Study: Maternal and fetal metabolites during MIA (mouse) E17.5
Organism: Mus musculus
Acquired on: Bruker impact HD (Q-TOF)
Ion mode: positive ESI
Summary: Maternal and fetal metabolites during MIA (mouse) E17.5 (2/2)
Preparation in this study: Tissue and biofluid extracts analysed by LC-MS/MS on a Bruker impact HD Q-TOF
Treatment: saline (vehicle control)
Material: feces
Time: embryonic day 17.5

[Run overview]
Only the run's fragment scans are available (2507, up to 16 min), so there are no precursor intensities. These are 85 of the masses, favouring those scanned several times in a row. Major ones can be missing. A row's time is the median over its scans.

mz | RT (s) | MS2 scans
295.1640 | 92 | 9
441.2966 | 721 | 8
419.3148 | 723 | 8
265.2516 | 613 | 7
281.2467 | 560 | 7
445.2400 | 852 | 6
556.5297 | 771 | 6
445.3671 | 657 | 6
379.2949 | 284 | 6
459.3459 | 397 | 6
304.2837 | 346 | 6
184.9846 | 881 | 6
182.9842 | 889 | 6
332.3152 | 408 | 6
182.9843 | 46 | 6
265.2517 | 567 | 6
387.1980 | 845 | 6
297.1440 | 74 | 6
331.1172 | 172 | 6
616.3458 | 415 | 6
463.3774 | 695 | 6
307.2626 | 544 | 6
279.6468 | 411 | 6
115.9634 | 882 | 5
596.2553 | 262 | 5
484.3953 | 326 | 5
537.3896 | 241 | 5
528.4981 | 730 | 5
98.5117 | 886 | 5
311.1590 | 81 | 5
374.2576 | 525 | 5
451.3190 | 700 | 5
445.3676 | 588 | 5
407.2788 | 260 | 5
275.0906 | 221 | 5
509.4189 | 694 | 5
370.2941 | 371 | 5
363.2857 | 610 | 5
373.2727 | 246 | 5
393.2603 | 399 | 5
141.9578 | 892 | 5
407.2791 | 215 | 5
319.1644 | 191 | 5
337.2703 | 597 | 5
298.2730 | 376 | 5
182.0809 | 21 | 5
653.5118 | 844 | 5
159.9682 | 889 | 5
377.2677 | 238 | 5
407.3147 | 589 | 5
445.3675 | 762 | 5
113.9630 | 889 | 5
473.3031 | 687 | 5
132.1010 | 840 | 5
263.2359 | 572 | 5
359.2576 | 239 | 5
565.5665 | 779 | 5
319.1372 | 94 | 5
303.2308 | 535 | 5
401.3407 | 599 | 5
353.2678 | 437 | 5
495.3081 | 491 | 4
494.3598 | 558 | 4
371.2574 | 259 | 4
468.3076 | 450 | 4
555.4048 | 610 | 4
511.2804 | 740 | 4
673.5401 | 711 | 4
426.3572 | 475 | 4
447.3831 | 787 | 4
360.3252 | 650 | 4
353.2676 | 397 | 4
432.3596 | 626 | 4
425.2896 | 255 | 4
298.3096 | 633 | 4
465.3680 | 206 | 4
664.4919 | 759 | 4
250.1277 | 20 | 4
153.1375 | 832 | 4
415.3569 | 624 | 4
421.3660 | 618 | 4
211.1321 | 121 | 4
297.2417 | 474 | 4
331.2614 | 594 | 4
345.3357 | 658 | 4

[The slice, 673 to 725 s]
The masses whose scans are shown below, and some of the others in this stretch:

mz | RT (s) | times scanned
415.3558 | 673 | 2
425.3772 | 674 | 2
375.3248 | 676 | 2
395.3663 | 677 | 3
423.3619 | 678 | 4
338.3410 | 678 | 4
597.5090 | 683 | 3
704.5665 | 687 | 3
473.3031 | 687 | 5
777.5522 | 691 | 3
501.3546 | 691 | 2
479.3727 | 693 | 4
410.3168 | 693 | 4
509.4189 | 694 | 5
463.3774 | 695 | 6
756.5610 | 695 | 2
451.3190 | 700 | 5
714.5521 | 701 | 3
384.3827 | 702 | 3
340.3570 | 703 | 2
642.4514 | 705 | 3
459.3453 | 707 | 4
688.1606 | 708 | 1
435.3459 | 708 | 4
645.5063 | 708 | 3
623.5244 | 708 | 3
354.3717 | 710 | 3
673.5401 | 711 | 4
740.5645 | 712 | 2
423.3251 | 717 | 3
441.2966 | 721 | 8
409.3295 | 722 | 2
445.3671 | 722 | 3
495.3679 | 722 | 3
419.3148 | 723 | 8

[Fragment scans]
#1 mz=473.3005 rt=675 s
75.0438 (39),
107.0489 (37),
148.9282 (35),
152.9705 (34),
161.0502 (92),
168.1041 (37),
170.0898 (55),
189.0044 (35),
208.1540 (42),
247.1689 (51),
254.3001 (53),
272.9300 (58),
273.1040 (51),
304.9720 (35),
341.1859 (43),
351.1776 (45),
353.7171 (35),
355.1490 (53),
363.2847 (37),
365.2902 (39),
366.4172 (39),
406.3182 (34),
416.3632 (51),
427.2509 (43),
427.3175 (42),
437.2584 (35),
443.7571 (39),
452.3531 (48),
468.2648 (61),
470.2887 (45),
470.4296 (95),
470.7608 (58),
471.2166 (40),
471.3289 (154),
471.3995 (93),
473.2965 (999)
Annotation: Small ions: 107.0489 C7H7O+, 75.0438 C3H7O2+.

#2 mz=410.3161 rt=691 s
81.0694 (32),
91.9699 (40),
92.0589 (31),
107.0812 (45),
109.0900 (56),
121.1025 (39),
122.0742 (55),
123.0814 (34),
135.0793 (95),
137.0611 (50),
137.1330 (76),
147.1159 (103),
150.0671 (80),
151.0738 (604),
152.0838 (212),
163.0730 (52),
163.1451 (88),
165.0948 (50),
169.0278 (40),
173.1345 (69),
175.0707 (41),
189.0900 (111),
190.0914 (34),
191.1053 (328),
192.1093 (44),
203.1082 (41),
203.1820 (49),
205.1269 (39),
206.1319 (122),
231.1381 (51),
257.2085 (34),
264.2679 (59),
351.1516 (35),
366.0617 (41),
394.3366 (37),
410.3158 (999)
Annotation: Small ions: 147.1159 C11H15+, 107.0812 C3H11N2O2+, 81.0694 C6H9+.

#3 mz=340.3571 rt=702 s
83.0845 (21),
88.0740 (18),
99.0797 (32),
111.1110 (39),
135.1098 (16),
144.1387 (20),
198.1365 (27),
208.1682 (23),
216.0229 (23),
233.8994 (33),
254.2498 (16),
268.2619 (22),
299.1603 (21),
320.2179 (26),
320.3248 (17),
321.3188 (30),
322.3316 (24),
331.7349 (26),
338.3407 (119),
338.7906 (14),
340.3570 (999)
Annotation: Best ion formula, uncertain: C22H46NO+.

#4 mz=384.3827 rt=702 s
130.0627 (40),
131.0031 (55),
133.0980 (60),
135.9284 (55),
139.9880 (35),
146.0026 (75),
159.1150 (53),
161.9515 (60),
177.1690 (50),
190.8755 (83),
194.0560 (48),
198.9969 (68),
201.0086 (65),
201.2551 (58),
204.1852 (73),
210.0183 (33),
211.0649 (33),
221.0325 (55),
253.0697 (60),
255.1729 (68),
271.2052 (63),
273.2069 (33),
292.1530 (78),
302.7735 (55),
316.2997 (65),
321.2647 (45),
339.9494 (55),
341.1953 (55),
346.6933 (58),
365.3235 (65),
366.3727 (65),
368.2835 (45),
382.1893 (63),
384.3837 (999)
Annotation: Best ion formula, uncertain: C24H50NO2+.

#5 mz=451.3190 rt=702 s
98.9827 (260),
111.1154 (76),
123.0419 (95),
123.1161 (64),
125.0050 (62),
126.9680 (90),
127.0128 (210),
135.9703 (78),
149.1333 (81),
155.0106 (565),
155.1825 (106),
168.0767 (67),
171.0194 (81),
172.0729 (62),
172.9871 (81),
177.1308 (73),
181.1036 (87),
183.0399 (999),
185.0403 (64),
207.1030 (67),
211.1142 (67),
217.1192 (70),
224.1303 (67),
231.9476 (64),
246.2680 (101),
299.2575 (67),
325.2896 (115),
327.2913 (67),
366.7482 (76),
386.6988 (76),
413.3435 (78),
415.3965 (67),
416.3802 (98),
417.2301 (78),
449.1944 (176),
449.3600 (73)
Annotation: Small ions: 123.1161 C9H15+.

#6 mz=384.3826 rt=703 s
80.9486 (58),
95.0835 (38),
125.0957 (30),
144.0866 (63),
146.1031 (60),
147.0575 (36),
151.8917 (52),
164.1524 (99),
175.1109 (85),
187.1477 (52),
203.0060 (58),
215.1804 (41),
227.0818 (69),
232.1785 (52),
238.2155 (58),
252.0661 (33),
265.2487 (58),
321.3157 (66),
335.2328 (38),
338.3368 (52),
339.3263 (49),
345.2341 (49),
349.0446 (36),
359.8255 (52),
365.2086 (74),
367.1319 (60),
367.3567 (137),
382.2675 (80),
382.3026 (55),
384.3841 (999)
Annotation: Ion formula C24H50NO2+; adduct and structure open.

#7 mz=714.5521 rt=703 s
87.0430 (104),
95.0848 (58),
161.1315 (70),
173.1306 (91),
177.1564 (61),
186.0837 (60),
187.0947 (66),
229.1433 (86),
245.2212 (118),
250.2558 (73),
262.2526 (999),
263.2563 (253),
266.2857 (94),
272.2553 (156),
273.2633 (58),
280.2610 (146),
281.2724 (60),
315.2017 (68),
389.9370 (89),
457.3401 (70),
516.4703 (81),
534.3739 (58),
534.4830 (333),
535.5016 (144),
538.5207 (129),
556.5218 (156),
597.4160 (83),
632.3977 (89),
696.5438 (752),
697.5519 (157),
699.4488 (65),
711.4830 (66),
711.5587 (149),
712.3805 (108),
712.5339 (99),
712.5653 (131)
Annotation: Likely the lipid HexCer 34:2;O3 (C40H75NO9, [M+H]+).

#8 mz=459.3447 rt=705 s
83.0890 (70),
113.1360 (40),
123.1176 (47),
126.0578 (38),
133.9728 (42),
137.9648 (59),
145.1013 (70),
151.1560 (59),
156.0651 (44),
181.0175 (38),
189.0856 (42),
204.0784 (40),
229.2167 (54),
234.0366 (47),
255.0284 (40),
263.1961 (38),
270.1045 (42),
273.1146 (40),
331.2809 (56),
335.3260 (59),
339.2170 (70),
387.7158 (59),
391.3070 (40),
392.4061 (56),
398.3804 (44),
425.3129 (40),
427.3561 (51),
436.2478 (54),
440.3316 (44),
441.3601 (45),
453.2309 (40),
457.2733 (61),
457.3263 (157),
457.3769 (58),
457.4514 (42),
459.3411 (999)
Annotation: Small ions: 156.0651 C7H10NO3+, 145.1013 C11H13+.

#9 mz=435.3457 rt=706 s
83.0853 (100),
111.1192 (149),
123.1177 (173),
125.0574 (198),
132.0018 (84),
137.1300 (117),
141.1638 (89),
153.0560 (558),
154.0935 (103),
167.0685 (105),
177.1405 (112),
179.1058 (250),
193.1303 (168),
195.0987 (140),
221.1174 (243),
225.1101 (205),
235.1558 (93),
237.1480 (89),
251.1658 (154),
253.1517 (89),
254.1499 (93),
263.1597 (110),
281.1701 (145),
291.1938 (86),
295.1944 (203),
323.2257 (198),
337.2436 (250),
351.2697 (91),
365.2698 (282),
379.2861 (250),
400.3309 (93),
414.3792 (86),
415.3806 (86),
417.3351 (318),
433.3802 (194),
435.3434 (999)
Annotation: Best ion formula, uncertain: C27H47O4+.

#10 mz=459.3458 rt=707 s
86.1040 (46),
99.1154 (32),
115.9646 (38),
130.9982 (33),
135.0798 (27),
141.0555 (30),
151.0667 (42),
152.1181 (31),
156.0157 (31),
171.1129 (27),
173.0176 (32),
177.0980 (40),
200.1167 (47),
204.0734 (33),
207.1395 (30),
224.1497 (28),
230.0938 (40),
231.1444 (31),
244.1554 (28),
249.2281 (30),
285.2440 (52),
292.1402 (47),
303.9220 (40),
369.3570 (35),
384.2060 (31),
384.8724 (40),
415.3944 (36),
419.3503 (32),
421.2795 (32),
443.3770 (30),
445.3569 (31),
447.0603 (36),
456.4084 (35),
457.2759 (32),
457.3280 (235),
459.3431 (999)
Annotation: Best ion formula, uncertain: C29H47O4+.

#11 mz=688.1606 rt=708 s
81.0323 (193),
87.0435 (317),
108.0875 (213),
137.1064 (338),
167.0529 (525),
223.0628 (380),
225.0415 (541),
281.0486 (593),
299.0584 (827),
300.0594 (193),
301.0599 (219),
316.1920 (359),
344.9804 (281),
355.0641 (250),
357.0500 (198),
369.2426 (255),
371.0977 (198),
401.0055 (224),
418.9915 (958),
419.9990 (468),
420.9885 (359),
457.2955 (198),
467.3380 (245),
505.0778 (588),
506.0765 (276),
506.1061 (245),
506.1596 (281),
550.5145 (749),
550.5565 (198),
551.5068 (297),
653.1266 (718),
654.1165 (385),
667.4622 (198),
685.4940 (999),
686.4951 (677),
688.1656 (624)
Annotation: Small ions: 137.1064 C8H13N2+, 87.0435 C4H7O2+.

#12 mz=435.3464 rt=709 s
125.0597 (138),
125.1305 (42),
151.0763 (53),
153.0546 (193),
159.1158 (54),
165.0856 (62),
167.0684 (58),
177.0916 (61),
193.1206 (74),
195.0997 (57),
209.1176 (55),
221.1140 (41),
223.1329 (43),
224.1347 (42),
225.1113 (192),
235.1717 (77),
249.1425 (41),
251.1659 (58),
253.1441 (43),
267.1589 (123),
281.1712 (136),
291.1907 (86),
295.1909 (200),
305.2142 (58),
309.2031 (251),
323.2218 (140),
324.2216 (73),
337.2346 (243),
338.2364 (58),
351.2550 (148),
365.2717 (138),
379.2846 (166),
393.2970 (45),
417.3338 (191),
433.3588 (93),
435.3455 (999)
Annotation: Best ion formula, uncertain: C27H47O4+. This scan alone may not settle the call.

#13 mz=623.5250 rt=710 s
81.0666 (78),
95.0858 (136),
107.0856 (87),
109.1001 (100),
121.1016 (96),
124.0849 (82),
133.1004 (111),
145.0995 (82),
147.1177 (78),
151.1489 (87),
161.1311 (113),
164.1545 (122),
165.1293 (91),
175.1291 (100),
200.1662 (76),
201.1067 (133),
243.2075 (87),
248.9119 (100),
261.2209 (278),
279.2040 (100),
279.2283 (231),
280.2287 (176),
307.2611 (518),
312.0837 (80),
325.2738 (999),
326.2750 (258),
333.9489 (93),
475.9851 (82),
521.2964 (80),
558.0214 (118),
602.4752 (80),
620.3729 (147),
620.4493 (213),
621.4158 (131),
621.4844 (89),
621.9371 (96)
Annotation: Best ion formula, uncertain: C38H71O6+. Estimated probability 0.84.
Structure candidates for C38H70O6 [M+H]+, most likely first:
- 0.46 CCCCCCC(O)CC=CCCCCCCCC(=O)OCCOC(=O)CCCCCCCC=CCC(O)CCCCCC
- 0.54 none of these
Annotated peaks:
- 95.0858 = C7H11+
- 107.0856 = C8H11+
- 109.1001 = C8H13+
- 121.1016 = C9H13+
- 133.1004 = C10H13+
- 161.1311 = C12H17+
- 261.2209 = C18H29O+
- 307.2611 = C20H35O2+
- 325.2738 = C20H37O3+

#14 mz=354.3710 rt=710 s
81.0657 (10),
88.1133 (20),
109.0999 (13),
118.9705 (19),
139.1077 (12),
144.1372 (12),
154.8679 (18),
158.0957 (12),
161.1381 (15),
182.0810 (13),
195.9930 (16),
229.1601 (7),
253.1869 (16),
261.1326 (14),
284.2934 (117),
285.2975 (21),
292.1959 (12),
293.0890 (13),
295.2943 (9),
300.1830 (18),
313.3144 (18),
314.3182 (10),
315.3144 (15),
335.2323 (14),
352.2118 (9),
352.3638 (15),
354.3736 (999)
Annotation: Best ion formula, uncertain: C23H48NO+.

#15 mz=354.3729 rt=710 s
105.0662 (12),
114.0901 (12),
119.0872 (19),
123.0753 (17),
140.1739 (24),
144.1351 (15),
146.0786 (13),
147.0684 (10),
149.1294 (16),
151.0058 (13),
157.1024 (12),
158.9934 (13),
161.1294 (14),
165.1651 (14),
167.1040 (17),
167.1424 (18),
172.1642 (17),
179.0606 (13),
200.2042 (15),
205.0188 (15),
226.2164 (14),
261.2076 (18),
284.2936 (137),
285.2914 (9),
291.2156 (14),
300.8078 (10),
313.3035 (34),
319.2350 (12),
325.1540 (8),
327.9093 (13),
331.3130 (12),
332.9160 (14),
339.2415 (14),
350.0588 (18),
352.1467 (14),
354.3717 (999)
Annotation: Best ion formula, uncertain: C23H48NO+.

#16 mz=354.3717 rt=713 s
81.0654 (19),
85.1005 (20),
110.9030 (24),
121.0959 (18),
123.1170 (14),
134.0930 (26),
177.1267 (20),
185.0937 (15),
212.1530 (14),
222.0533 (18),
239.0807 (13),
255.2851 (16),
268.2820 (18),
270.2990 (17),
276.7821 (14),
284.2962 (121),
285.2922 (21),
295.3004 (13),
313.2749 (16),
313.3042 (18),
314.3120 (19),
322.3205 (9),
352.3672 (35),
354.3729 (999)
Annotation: Best ion formula, uncertain: C23H48NO+. This scan alone may not settle the call.

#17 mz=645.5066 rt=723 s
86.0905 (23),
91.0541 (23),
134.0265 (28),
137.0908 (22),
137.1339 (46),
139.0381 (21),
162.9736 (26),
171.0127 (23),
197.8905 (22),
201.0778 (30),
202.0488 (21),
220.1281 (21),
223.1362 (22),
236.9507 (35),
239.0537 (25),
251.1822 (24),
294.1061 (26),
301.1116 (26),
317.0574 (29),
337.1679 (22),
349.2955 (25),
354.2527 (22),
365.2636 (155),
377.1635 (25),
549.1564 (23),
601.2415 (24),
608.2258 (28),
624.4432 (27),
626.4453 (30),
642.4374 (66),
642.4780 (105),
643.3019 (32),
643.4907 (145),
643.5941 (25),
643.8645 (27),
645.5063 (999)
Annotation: Best ion formula, uncertain: C38H70NaO6+. This scan alone may not settle the call.

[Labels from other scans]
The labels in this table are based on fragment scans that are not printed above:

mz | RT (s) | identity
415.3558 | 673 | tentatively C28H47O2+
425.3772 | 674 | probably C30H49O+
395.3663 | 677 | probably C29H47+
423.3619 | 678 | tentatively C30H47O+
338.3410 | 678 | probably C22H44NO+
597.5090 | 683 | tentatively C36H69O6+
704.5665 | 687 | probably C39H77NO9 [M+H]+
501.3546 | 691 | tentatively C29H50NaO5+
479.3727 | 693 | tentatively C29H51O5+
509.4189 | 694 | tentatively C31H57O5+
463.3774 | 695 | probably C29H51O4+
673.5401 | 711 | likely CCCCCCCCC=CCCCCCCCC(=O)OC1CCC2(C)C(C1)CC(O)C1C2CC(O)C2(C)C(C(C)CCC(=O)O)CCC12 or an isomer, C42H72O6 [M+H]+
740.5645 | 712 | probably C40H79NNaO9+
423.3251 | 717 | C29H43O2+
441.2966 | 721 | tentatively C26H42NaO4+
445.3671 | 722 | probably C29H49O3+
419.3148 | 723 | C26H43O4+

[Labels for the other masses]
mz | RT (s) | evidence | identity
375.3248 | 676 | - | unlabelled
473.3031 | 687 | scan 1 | unlabelled
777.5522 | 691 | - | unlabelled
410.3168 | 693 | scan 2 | unlabelled
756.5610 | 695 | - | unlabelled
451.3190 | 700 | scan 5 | unlabelled
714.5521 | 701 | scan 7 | likely HexCer 34:2;O3, C40H75NO9 [M+H]+
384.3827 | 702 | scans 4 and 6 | tentatively C24H50NO2+
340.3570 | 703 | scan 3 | tentatively C22H46NO+
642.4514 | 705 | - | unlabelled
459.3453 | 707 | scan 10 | tentatively C29H47O4+
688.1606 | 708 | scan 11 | unlabelled
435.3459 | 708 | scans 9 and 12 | tentatively C27H47O4+
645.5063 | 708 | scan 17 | tentatively C38H70NaO6+
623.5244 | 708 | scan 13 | tentatively C38H71O6+
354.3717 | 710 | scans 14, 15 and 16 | tentatively C23H48NO+
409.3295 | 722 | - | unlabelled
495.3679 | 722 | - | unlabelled